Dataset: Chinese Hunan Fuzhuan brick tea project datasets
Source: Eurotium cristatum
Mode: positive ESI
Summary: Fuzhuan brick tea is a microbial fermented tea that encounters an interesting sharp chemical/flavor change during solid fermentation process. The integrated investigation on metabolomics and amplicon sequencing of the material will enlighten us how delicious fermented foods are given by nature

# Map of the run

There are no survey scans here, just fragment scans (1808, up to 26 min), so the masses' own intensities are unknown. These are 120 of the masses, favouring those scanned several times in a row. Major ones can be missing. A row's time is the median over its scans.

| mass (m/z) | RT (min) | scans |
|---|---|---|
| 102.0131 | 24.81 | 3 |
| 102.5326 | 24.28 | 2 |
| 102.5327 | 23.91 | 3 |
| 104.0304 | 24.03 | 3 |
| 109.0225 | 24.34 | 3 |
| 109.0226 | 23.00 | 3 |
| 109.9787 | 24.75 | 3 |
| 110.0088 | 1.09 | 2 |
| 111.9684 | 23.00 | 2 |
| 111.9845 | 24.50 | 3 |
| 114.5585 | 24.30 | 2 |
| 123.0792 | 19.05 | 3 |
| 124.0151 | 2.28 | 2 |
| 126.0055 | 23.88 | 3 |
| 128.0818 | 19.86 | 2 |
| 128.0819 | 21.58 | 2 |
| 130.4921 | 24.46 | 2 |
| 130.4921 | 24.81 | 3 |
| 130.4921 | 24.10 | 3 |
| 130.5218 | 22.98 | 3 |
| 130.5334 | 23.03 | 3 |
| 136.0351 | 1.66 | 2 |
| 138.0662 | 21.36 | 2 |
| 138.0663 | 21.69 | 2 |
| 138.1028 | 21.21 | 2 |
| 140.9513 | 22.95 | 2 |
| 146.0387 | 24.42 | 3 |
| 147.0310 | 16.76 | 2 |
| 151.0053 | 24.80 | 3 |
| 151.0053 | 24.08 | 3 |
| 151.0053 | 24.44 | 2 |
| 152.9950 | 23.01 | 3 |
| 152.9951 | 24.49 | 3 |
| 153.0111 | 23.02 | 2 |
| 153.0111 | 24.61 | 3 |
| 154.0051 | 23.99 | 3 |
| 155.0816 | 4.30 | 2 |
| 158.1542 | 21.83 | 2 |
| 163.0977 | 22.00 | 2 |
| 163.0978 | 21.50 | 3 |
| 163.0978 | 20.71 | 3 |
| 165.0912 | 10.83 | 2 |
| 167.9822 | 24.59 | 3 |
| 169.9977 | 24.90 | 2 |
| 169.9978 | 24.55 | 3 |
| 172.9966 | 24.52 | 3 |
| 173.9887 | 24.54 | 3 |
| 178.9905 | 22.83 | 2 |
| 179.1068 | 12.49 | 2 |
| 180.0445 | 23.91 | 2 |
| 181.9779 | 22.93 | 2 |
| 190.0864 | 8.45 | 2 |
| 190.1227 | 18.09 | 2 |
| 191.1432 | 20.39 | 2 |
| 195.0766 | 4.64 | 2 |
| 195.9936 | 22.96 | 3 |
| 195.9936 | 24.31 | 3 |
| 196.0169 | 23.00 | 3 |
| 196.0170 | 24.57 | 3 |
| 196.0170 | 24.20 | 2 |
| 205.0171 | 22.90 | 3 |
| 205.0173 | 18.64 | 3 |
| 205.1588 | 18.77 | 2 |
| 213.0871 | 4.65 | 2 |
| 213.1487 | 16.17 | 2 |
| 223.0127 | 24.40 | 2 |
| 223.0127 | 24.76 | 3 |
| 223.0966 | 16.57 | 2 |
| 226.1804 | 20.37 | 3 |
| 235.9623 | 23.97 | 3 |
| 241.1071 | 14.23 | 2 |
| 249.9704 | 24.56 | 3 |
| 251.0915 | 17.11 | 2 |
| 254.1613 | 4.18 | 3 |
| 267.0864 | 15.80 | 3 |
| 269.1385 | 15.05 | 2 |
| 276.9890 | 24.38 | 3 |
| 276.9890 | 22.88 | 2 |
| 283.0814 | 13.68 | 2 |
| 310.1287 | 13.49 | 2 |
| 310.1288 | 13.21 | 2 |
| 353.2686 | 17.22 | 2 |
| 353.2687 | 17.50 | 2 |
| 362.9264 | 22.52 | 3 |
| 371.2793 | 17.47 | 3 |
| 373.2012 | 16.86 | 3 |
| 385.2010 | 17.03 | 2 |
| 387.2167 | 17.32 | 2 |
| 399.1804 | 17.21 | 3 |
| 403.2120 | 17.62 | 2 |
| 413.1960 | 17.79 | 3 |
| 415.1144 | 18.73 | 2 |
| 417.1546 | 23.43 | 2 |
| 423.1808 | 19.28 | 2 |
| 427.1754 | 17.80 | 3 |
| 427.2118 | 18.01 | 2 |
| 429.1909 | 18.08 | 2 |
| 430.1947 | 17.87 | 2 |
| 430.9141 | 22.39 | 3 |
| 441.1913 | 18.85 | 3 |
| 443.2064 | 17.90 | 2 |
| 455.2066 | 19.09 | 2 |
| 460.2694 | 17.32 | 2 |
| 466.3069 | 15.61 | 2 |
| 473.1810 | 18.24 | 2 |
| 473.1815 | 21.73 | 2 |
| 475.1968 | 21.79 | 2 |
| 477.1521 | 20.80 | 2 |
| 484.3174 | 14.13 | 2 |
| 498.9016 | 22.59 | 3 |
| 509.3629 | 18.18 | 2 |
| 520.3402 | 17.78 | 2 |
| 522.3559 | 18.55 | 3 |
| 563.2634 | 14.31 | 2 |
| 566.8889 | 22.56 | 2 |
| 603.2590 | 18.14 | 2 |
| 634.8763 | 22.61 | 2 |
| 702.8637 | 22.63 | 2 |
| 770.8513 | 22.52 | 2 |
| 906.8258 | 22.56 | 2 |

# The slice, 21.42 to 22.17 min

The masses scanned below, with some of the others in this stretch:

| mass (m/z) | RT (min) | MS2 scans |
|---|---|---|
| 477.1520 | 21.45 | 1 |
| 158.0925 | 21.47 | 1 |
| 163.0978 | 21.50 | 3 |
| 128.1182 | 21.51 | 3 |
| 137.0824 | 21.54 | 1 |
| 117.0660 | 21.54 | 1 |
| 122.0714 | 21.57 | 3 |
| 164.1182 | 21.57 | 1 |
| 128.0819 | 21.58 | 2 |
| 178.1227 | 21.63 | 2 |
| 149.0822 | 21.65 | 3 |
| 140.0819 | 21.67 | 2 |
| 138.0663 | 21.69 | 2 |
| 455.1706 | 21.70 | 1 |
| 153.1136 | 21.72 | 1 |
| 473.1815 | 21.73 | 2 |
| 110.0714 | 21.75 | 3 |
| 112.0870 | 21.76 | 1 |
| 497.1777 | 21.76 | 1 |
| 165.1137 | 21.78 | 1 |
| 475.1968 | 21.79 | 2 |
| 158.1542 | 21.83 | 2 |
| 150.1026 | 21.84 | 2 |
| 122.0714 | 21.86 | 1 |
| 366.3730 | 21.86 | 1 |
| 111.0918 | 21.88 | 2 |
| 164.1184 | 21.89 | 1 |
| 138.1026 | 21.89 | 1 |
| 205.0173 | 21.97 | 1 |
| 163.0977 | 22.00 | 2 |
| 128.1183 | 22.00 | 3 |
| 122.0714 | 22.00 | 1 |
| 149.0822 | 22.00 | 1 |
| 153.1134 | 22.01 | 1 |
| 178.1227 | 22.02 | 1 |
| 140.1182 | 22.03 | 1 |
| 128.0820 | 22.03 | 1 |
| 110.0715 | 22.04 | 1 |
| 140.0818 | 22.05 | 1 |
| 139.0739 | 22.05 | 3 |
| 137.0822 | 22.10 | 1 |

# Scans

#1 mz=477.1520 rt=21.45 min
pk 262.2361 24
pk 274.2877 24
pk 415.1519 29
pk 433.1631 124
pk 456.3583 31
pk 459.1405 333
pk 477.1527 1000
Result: Ion formula C25H26NaO8+; adduct and structure open.

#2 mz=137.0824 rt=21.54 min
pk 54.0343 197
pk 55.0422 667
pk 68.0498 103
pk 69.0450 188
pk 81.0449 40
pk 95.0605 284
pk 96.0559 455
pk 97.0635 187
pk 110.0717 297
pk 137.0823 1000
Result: Ion formula C6H9N4+; adduct and structure open.
Peaks: 137.0823: C6H9N4+ precursor; 110.0717: C5H8N3+ loss of HCN; 96.0559: C4H6N3+ loss of C2H3N; 95.0605: C5H7N2+ loss of CH2N2; 81.0449: C4H5N2+ loss of C2H4N2; 69.0450: C3H5N2+ loss of C3H4N2; 68.0498: C4H6N+ loss of C2H3N3; 54.0343: C3H4N+ loss of C3H5N3

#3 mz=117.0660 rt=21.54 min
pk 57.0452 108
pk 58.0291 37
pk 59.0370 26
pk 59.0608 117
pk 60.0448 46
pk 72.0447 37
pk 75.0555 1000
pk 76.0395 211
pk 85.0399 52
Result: Ion C4H9N2O2+, likely [M+H]+ of C4H8N2O2; structure open.
Peaks: 85.0399: C3H5N2O+ loss of CH4O; 76.0395: C2H6NO2+ loss of C2H3N; 75.0555: C2H7N2O+ loss of C2H2O; 60.0448: C2H6NO+ loss of C2H3NO; 59.0608: C2H7N2+ loss of C2H2O2; 57.0452: C2H5N2+ loss of C2H4O2
Chance of each structure for C4H8N2O2 [M+H]+: N-[(Z)-methoxyiminomethyl]acetamide, CON=CNC(C)=O (4%); CC(=O)NNC(C)=O (4%); methyl N'-acetylcarbamimidate, COC(N)=NC(C)=O (4%); other (88%)

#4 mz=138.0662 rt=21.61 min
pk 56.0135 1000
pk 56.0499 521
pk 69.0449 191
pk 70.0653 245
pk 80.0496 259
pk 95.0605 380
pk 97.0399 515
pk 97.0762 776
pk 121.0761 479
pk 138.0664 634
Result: Ion formula C6H8N3O+; adduct and structure open.
Peaks: 138.0664: C6H8N3O+ precursor; 97.0399: C4H5N2O+ loss of C2H3N; 95.0605: C5H7N2+ loss of HNCO; 80.0496: C5H6N+ loss of CH2N2O; 70.0653: C4H8N+ loss of C2N2O; 69.0449: C3H5N2+ loss of C3H3NO; 56.0499: C3H6N+ loss of C3H2N2O; 56.0135: C2H2NO+ loss of C4H6N2

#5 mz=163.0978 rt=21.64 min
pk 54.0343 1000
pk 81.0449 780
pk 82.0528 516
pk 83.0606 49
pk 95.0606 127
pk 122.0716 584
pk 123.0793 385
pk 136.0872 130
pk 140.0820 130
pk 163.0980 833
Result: Ion formula C8H11N4+; adduct and structure open.
Peaks: 163.0980: C8H11N4+ precursor; 136.0872: C7H10N3+ loss of HCN; 123.0793: C6H9N3+•; 122.0716: C6H8N3+ loss of C2H3N; 95.0606: C5H7N2+ loss of C3H4N2; 83.0606: C4H7N2+ loss of C4H4N2; 81.0449: C4H5N2+ loss of C4H6N2; 54.0343: C3H4N+

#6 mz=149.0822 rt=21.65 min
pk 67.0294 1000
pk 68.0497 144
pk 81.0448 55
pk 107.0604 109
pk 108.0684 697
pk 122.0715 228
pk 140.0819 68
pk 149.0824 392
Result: Ion formula C7H9N4+; adduct and structure open.
Peaks: 149.0824: C7H9N4+ precursor; 122.0715: C6H8N3+ loss of HCN; 108.0684: C6H8N2+•; 107.0604: C6H7N2+ loss of CH2N2; 81.0448: C4H5N2+ loss of C3H4N2; 68.0497: C4H6N+ loss of C3H3N3; 67.0294: C3H3N2+ loss of C4H6N2

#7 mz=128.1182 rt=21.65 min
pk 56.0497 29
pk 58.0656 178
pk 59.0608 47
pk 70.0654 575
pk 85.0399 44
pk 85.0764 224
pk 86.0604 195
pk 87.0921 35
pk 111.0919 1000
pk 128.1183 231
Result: Ion C6H14N3+, likely [M+H]+ of C6H13N3; structure open.
Peaks: 128.1183: C6H14N3+ precursor; 111.0919: C6H11N2+ loss of NH3; 85.0764: C4H9N2+ loss of C2H5N; 70.0654: C4H8N+ loss of C2H6N2; 59.0608: C2H7N2+ loss of C4H7N; 58.0656: C3H8N+ loss of C3H6N2
Chance of each structure for C6H13N3 [M+H]+: 2-(2-methyl-4,5-dihydroimidazol-1-yl)ethanamine, CC1=NCCN1CCN (23%); (2-methyl-1,4,5,6-tetrahydropyrimidin-6-yl)methanamine, CC1=NCCC(CN)N1 (6%); 2,6-dimethyl-1,4,5,6-tetrahydropyrimidin-4-amine, CC1=NC(N)CC(C)N1 (4%); other (67%)

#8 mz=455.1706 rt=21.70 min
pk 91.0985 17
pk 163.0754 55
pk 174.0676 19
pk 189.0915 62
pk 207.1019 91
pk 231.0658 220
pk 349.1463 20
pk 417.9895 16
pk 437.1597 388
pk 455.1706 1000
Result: Best ion formula, uncertain: C25H27O8+.
Peaks: 455.1706: C25H27O8+ precursor; 437.1597: C25H25O7+ loss of H2O; 231.0658: C13H11O4+; 207.1019: C12H15O3+; 189.0915: C12H13O2+; 163.0754: C10H11O2+

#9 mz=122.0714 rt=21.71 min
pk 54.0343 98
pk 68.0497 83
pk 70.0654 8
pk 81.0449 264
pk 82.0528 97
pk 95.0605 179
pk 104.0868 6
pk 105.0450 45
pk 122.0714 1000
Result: Ion formula C6H8N3+; adduct and structure open.
Peaks: 122.0714: C6H8N3+ precursor; 105.0450: C6H5N2+ loss of NH3; 95.0605: C5H7N2+ loss of HCN; 81.0449: C4H5N2+ loss of C2H3N; 68.0497: C4H6N+ loss of C2H2N2; 54.0343: C3H4N+ loss of C3H4N2

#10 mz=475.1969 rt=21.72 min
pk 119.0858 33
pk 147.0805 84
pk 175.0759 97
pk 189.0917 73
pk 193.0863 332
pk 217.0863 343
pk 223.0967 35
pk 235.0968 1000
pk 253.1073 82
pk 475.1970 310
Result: Ion formula C25H31O9+; adduct and structure open.
Peaks: 475.1970: C25H31O9+ precursor; 253.1073: C13H17O5+; 235.0968: C13H15O4+; 217.0863: C13H13O3+; 193.0863: C11H13O3+; 189.0917: C12H13O2+; 175.0759: C11H11O2+; 147.0805: C10H11O+

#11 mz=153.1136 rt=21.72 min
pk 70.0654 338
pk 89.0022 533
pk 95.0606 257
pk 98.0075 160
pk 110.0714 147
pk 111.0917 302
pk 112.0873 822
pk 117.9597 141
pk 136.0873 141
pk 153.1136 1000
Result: Ion formula C7H13N4+; adduct and structure open.
Peaks: 153.1136: C7H13N4+ precursor; 136.0873: C7H10N3+ loss of NH3; 112.0873: C5H10N3+ loss of C2H3N; 111.0917: C6H11N2+ loss of CH2N2; 110.0714: C5H8N3+ loss of C2H5N; 95.0606: C5H7N2+ loss of C2H6N2; 70.0654: C4H8N+ loss of C3H5N3

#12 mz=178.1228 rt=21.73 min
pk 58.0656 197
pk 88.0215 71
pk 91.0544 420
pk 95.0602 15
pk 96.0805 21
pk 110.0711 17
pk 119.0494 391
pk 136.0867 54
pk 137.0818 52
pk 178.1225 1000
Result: Ion formula C11H16NO+; adduct and structure open.
Peaks: 178.1225: C11H16NO+ precursor; 119.0494: C8H7O+ loss of C3H9N; 96.0805: C6H10N+ loss of C5H6O; 91.0544: C7H7+ loss of C4H9NO; 58.0656: C3H8N+
Chance of each structure for C11H16NO [M]+: trimethyl(phenacyl)azanium, C[N+](C)(C)CC(=O)c1ccccc1 (45%); (4-formylphenyl)methyl-trimethylazanium, C[N+](C)(C)Cc1ccc(C=O)cc1 (7%); trimethyl-(2-oxo-1-phenylethyl)azanium, C[N+](C)(C)C(C=O)c1ccccc1 (4%); other (44%)

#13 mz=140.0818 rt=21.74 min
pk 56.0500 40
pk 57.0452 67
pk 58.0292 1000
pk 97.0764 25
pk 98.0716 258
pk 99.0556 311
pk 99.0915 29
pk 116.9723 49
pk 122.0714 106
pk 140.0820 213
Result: Ion formula C6H10N3O+; adduct and structure open.
Peaks: 140.0820: C6H10N3O+ precursor; 122.0714: C6H8N3+ loss of H2O; 99.0556: C4H7N2O+ loss of C2H3N; 98.0716: C4H8N3+ loss of C2H2O; 58.0292: C2H4NO+ loss of C4H6N2; 57.0452: C2H5N2+ loss of C4H5NO

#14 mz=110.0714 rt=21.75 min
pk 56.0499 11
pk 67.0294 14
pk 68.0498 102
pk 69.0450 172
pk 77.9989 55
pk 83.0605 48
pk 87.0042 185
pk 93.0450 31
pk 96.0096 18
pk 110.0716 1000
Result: Ion formula C5H8N3+; adduct and structure open.
Peaks: 110.0716: C5H8N3+ precursor; 93.0450: C5H5N2+ loss of NH3; 83.0605: C4H7N2+ loss of HCN; 69.0450: C3H5N2+ loss of C2H3N; 68.0498: C4H6N+ loss of CH2N2; 67.0294: C3H3N2+ loss of C2H5N; 56.0499: C3H6N+ loss of C2H2N2

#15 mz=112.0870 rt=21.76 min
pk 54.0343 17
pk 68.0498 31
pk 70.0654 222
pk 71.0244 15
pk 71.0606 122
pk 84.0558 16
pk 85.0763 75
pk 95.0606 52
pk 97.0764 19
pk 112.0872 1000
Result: Ion formula C5H10N3+; adduct and structure open.
Peaks: 112.0872: C5H10N3+ precursor; 95.0606: C5H7N2+ loss of NH3; 85.0763: C4H9N2+ loss of HCN; 84.0558: C3H6N3+ loss of C2H4; 71.0606: C3H7N2+ loss of C2H3N; 70.0654: C4H8N+ loss of CH2N2; 68.0498: C4H6N+ loss of CH4N2; 54.0343: C3H4N+ loss of C2H6N2

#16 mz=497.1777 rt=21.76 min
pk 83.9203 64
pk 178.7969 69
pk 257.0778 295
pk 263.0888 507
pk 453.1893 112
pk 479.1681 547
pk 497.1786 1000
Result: Ion formula C25H30NaO9+; adduct and structure open. Another ion of the same compound would help confirm this.
Peaks: 497.1786: C25H30NaO9+ precursor; 479.1681: C25H28NaO8+ loss of H2O; 453.1893: C24H30NaO7+ loss of CO2; 263.0888: C12H16NaO5+

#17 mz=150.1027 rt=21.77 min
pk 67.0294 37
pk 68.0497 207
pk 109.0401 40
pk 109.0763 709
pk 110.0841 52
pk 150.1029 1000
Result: Ion formula C8H12N3+; adduct and structure open.
Peaks: 150.1029: C8H12N3+ precursor; 109.0763: C6H9N2+ loss of C2H3N; 68.0497: C4H6N+ loss of C4H6N2; 67.0294: C3H3N2+ loss of C5H9N

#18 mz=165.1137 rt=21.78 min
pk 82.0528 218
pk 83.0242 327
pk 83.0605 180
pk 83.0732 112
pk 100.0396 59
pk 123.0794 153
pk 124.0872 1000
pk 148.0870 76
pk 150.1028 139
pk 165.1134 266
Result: Ion formula C8H13N4+; adduct and structure open.
Peaks: 165.1134: C8H13N4+ precursor; 148.0870: C8H10N3+ loss of NH3; 124.0872: C6H10N3+ loss of C2H3N; 123.0794: C6H9N3+•; 83.0605: C4H7N2+ loss of C4H6N2

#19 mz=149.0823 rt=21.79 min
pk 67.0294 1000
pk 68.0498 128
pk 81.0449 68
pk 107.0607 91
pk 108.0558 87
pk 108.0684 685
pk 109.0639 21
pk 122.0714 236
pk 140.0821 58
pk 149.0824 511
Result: Ion formula C7H9N4+; adduct and structure open.
Peaks: 149.0824: C7H9N4+ precursor; 122.0714: C6H8N3+ loss of HCN; 108.0684: C6H8N2+•; 108.0558: C5H6N3+ loss of C2H3N; 107.0607: C6H7N2+ loss of CH2N2; 81.0449: C4H5N2+ loss of C3H4N2; 68.0498: C4H6N+ loss of C3H3N3; 67.0294: C3H3N2+ loss of C4H6N2

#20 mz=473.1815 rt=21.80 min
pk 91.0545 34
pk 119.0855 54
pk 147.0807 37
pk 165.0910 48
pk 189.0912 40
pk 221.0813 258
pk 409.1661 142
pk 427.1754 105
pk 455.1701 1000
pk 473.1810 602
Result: Best ion formula, uncertain: C25H29O9+.
Peaks: 473.1810: C25H29O9+ precursor; 455.1701: C25H27O8+ loss of H2O; 427.1754: C24H27O7+ loss of CH2O2; 409.1661: C24H25O6+ loss of CH2O2 + H2O; 221.0813: C12H13O4+; 165.0910: C10H13O2+; 119.0855: C9H11+

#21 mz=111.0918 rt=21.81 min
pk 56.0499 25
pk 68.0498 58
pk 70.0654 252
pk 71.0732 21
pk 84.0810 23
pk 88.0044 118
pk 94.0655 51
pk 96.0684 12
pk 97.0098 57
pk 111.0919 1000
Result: Ion formula C6H11N2+; adduct and structure open.
Peaks: 111.0919: C6H11N2+ precursor; 94.0655: C6H8N+ loss of NH3; 84.0810: C5H10N+ loss of HCN; 70.0654: C4H8N+ loss of C2H3N; 68.0498: C4H6N+ loss of C2H5N; 56.0499: C3H6N+ loss of C3H5N

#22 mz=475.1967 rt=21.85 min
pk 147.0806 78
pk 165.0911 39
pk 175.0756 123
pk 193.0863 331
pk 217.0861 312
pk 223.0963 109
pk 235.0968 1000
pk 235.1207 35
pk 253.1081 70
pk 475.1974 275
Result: Ion formula C25H31O9+; adduct and structure open.
Peaks: 475.1974: C25H31O9+ precursor; 253.1081: C13H17O5+; 235.0968: C13H15O4+; 223.0963: C12H15O4+; 217.0861: C13H13O3+; 193.0863: C11H13O3+; 175.0756: C11H11O2+; 147.0806: C10H11O+

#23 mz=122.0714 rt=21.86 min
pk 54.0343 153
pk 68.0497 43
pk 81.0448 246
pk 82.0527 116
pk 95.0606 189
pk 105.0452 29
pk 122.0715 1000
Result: Ion formula C6H8N3+; adduct and structure open.
Peaks: 122.0715: C6H8N3+ precursor; 105.0452: C6H5N2+ loss of NH3; 95.0606: C5H7N2+ loss of HCN; 81.0448: C4H5N2+ loss of C2H3N; 68.0497: C4H6N+ loss of C2H2N2; 54.0343: C3H4N+ loss of C3H4N2

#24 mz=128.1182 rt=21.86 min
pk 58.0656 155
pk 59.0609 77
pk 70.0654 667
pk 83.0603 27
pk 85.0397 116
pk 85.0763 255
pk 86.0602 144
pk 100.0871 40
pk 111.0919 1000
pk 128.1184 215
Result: Ion C6H14N3+, likely [M+H]+ of C6H13N3; structure open.
Peaks: 128.1184: C6H14N3+ precursor; 111.0919: C6H11N2+ loss of NH3; 100.0871: C4H10N3+ loss of C2H4; 85.0763: C4H9N2+ loss of C2H5N; 70.0654: C4H8N+ loss of C2H6N2; 59.0609: C2H7N2+ loss of C4H7N; 58.0656: C3H8N+ loss of C3H6N2
Chance of each structure for C6H13N3 [M+H]+: 2-(2-methyl-4,5-dihydroimidazol-1-yl)ethanamine, CC1=NCCN1CCN (23%); (2-methyl-1,4,5,6-tetrahydropyrimidin-6-yl)methanamine, CC1=NCCC(CN)N1 (6%); 2,6-dimethyl-1,4,5,6-tetrahydropyrimidin-4-amine, CC1=NC(N)CC(C)N1 (4%); other (67%)

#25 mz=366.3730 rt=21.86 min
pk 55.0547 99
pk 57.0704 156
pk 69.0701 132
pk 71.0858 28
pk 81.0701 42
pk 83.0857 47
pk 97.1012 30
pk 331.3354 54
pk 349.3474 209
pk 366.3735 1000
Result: Ion formula C24H48NO+; adduct and structure open.
Peaks: 366.3735: C24H48NO+ precursor; 349.3474: C24H45O+ loss of NH3; 97.1012: C7H13+; 83.0857: C6H11+; 81.0701: C6H9+; 71.0858: C5H11+; 69.0701: C5H9+; 57.0704: C4H9+; 55.0547: C4H7+

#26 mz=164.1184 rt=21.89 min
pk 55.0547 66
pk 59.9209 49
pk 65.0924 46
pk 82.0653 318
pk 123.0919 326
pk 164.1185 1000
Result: Ion formula C9H14N3+; adduct and structure open.
Peaks: 164.1185: C9H14N3+ precursor; 123.0919: C7H11N2+ loss of C2H3N; 82.0653: C5H8N+ loss of C4H6N2; 55.0547: C4H7+

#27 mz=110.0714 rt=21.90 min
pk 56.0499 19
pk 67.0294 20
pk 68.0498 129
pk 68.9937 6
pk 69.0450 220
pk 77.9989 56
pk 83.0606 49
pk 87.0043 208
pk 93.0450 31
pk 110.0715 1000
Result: Ion formula C5H8N3+; adduct and structure open.
Peaks: 110.0715: C5H8N3+ precursor; 93.0450: C5H5N2+ loss of NH3; 83.0606: C4H7N2+ loss of HCN; 69.0450: C3H5N2+ loss of C2H3N; 68.0498: C4H6N+ loss of CH2N2; 67.0294: C3H3N2+ loss of C2H5N; 56.0499: C3H6N+ loss of C2H2N2

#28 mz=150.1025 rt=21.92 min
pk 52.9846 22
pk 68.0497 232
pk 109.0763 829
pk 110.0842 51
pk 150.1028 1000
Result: Ion formula C8H12N3+; adduct and structure open. Likely class: Azoles.
Peaks: 150.1028: C8H12N3+ precursor; 109.0763: C6H9N2+ loss of C2H3N; 68.0497: C4H6N+ loss of C4H6N2

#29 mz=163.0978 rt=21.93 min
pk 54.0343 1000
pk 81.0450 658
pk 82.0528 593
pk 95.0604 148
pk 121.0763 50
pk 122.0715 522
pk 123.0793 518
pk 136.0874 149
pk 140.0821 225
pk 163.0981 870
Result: Ion formula C8H11N4+; adduct and structure open.
Peaks: 163.0981: C8H11N4+ precursor; 136.0874: C7H10N3+ loss of HCN; 123.0793: C6H9N3+•; 122.0715: C6H8N3+ loss of C2H3N; 121.0763: C7H9N2+ loss of CH2N2; 95.0604: C5H7N2+ loss of C3H4N2; 81.0450: C4H5N2+ loss of C4H6N2; 54.0343: C3H4N+

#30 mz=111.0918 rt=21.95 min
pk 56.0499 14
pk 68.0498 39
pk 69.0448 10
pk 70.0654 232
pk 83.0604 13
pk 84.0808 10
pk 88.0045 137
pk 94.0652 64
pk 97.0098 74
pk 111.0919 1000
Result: Ion formula C6H11N2+; adduct and structure open.
Peaks: 111.0919: C6H11N2+ precursor; 94.0652: C6H8N+ loss of NH3; 84.0808: C5H10N+ loss of HCN; 83.0604: C4H7N2+ loss of C2H4; 70.0654: C4H8N+ loss of C2H3N; 69.0448: C3H5N2+ loss of C3H6; 68.0498: C4H6N+ loss of C2H5N; 56.0499: C3H6N+ loss of C3H5N

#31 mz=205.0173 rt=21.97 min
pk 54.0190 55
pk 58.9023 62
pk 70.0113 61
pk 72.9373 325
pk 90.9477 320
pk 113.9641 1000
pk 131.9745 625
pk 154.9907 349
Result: Reads as inorganic or metal-containing ion.

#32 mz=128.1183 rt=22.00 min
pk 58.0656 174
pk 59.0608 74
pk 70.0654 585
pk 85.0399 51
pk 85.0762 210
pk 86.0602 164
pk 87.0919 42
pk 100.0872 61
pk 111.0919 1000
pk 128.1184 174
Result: Ion formula C6H14N3+; adduct and structure open.
Peaks: 128.1184: C6H14N3+ precursor; 111.0919: C6H11N2+ loss of NH3; 100.0872: C4H10N3+ loss of C2H4; 87.0919: C4H11N2+ loss of C2H3N; 85.0762: C4H9N2+ loss of C2H5N; 70.0654: C4H8N+ loss of C2H6N2; 59.0608: C2H7N2+ loss of C4H7N; 58.0656: C3H8N+ loss of C3H6N2

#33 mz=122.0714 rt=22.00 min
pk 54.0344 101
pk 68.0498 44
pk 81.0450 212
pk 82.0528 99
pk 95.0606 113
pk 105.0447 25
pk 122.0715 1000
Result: Ion formula C6H8N3+; adduct and structure open.
Peaks: 122.0715: C6H8N3+ precursor; 105.0447: C6H5N2+ loss of NH3; 95.0606: C5H7N2+ loss of HCN; 81.0450: C4H5N2+ loss of C2H3N; 68.0498: C4H6N+ loss of C2H2N2; 54.0344: C3H4N+ loss of C3H4N2

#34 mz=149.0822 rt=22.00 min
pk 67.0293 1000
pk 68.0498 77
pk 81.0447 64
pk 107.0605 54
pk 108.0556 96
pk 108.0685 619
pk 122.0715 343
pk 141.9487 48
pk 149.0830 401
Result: Ion formula C7H9N4+; adduct and structure open.
Peaks: 149.0830: C7H9N4+ precursor; 122.0715: C6H8N3+ loss of HCN; 108.0685: C6H8N2+•; 108.0556: C5H6N3+ loss of C2H3N; 107.0605: C6H7N2+ loss of CH2N2; 81.0447: C4H5N2+ loss of C3H4N2; 68.0498: C4H6N+ loss of C3H3N3; 67.0293: C3H3N2+ loss of C4H6N2

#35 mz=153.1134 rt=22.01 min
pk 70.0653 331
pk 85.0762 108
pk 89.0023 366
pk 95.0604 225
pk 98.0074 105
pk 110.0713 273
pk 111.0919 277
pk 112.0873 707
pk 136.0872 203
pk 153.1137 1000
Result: Ion formula C7H13N4+; adduct and structure open.
Peaks: 153.1137: C7H13N4+ precursor; 136.0872: C7H10N3+ loss of NH3; 112.0873: C5H10N3+ loss of C2H3N; 111.0919: C6H11N2+ loss of CH2N2; 110.0713: C5H8N3+ loss of C2H5N; 95.0604: C5H7N2+ loss of C2H6N2; 85.0762: C4H9N2+ loss of C3H4N2; 70.0653: C4H8N+ loss of C3H5N3

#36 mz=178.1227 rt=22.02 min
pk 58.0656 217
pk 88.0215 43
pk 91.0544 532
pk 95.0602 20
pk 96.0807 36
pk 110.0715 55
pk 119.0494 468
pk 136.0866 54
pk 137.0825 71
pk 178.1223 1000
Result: Ion formula C11H16NO+; adduct and structure open.
Peaks: 178.1223: C11H16NO+ precursor; 119.0494: C8H7O+ loss of C3H9N; 96.0807: C6H10N+ loss of C5H6O; 91.0544: C7H7+ loss of C4H9NO; 58.0656: C3H8N+
Chance of each structure for C11H16NO [M]+: trimethyl(phenacyl)azanium, C[N+](C)(C)CC(=O)c1ccccc1 (45%); (4-formylphenyl)methyl-trimethylazanium, C[N+](C)(C)Cc1ccc(C=O)cc1 (7%); trimethyl-(2-oxo-1-phenylethyl)azanium, C[N+](C)(C)C(C=O)c1ccccc1 (4%); other (44%)

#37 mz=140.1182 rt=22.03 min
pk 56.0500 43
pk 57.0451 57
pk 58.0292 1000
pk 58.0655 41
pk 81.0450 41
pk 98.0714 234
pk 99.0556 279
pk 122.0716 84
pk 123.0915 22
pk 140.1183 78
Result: Best ion formula, uncertain: C7H14N3+. This spectrum alone may not be enough to confirm it. Some main peaks are unassigned, so the spectrum may be mixed.

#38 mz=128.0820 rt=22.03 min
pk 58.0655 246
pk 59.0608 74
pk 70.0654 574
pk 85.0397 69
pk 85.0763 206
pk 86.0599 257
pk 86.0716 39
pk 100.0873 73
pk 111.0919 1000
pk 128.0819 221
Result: Best ion formula, uncertain: C5H10N3O+.
Peaks: 128.0819: C5H10N3O+ precursor; 100.0873: C4H10N3+ loss of CO; 86.0599: C4H8NO+ loss of CH2N2; 85.0763: C4H9N2+ loss of HNCO; 85.0397: C3H5N2O+ loss of C2H5N; 70.0654: C4H8N+ loss of CH2N2O; 59.0608: C2H7N2+ loss of C3H3NO; 58.0655: C3H8N+ loss of C2H2N2O

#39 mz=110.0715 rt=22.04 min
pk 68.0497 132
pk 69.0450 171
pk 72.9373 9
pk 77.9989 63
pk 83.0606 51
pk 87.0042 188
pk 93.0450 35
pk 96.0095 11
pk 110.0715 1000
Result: Ion formula C5H8N3+; adduct and structure open.
Peaks: 110.0715: C5H8N3+ precursor; 93.0450: C5H5N2+ loss of NH3; 83.0606: C4H7N2+ loss of HCN; 69.0450: C3H5N2+ loss of C2H3N; 68.0497: C4H6N+ loss of CH2N2

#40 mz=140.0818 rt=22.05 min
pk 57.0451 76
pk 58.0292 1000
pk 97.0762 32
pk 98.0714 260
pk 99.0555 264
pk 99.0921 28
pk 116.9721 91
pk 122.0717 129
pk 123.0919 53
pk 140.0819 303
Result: Ion formula C6H10N3O+; adduct and structure open.
Peaks: 140.0819: C6H10N3O+ precursor; 122.0717: C6H8N3+ loss of H2O; 99.0555: C4H7N2O+ loss of C2H3N; 98.0714: C4H8N3+ loss of C2H2O; 58.0292: C2H4NO+ loss of C4H6N2; 57.0451: C2H5N2+ loss of C4H5NO

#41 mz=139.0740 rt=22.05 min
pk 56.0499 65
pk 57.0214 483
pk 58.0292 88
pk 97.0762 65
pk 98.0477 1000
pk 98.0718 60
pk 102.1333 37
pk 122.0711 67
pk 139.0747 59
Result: Small ions: 122.0711 C6H8N3+, 98.0718 C4H8N3+, 97.0762 C5H9N2+.

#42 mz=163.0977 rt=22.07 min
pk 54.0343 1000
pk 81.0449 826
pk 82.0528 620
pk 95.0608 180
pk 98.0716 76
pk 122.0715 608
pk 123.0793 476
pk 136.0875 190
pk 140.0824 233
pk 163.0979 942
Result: Ion formula C8H11N4+; adduct and structure open.
Peaks: 163.0979: C8H11N4+ precursor; 136.0875: C7H10N3+ loss of HCN; 123.0793: C6H9N3+•; 122.0715: C6H8N3+ loss of C2H3N; 98.0716: C4H8N3+ loss of C4H3N; 95.0608: C5H7N2+ loss of C3H4N2; 81.0449: C4H5N2+ loss of C4H6N2; 54.0343: C3H4N+

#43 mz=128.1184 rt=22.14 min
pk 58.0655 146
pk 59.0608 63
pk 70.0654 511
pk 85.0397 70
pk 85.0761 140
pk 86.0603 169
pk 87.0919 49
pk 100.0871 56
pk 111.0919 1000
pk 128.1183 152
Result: Ion C6H14N3+, likely [M+H]+ of C6H13N3; structure open.
Peaks: 128.1183: C6H14N3+ precursor; 111.0919: C6H11N2+ loss of NH3; 100.0871: C4H10N3+ loss of C2H4; 87.0919: C4H11N2+ loss of C2H3N; 85.0761: C4H9N2+ loss of C2H5N; 70.0654: C4H8N+ loss of C2H6N2; 59.0608: C2H7N2+ loss of C4H7N; 58.0655: C3H8N+ loss of C3H6N2
Chance of each structure for C6H13N3 [M+H]+: 2-(2-methyl-4,5-dihydroimidazol-1-yl)ethanamine, CC1=NCCN1CCN (23%); (2-methyl-1,4,5,6-tetrahydropyrimidin-6-yl)methanamine, CC1=NCCC(CN)N1 (6%); 2,6-dimethyl-1,4,5,6-tetrahydropyrimidin-4-amine, CC1=NC(N)CC(C)N1 (4%); other (67%)

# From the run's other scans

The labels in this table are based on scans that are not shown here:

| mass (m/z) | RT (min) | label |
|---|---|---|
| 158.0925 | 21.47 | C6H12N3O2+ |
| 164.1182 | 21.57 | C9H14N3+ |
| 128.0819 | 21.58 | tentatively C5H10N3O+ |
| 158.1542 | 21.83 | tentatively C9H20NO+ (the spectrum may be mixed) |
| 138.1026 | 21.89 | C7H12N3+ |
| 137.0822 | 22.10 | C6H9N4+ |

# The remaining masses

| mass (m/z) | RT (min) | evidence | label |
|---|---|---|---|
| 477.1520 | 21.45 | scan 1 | probably C25H26NaO8+ |
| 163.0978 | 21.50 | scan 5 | C8H11N4+ |
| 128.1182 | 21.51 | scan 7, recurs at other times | probably C6H13N3 [M+H]+ (perhaps background, or a peak's tail) |
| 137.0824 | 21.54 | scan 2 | C6H9N4+ |
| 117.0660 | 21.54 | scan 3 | probably C4H8N2O2 [M+H]+ |
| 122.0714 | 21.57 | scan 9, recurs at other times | C6H8N3+ (perhaps background, or a peak's tail) |
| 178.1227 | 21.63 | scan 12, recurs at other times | C11H16NO+ (perhaps background, or a peak's tail) |
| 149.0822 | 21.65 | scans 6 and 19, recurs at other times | C7H9N4+ (perhaps background, or a peak's tail) |
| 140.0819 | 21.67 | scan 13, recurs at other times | C6H10N3O+ (perhaps background, or a peak's tail) |
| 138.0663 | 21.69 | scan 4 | C6H8N3O+ |
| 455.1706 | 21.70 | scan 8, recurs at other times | tentatively C25H27O8+ (perhaps background, or a peak's tail) |
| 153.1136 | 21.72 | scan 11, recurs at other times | C7H13N4+ (perhaps background, or a peak's tail) |
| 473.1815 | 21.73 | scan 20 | tentatively C25H29O9+ |
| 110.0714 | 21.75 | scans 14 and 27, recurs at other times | C5H8N3+ (perhaps background, or a peak's tail) |
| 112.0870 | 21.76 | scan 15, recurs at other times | C5H10N3+ (perhaps background, or a peak's tail) |
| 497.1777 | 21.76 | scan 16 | probably C25H30NaO9+ |
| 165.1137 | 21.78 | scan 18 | C8H13N4+ |
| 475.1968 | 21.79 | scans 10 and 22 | C25H31O9+ |
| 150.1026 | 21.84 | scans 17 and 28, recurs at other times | C8H12N3+ (perhaps background, or a peak's tail) |
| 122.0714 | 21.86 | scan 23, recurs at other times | C6H8N3+ (perhaps background, or a peak's tail) |
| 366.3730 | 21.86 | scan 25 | C24H48NO+ |
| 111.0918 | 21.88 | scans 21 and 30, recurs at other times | C6H11N2+ (perhaps background, or a peak's tail) |
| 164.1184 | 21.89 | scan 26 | C9H14N3+ |
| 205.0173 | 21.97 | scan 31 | probably an inorganic or metal-containing ion |
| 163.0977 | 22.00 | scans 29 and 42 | C8H11N4+ |
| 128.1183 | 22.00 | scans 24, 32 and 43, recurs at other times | probably C6H13N3 [M+H]+ (perhaps background, or a peak's tail) |
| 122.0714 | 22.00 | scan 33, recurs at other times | C6H8N3+ (perhaps background, or a peak's tail) |
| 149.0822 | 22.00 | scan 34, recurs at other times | C7H9N4+ (perhaps background, or a peak's tail) |
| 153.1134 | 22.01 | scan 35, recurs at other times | C7H13N4+ (perhaps background, or a peak's tail) |
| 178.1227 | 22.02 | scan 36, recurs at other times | C11H16NO+ (perhaps background, or a peak's tail) |
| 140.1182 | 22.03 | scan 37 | tentatively C7H14N3+ (the spectrum may be mixed) |
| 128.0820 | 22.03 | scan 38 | tentatively C5H10N3O+ |
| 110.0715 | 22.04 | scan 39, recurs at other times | C5H8N3+ (perhaps background, or a peak's tail) |
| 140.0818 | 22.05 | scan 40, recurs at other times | C6H10N3O+ (perhaps background, or a peak's tail) |
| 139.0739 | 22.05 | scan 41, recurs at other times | unknown (perhaps background, or a peak's tail) |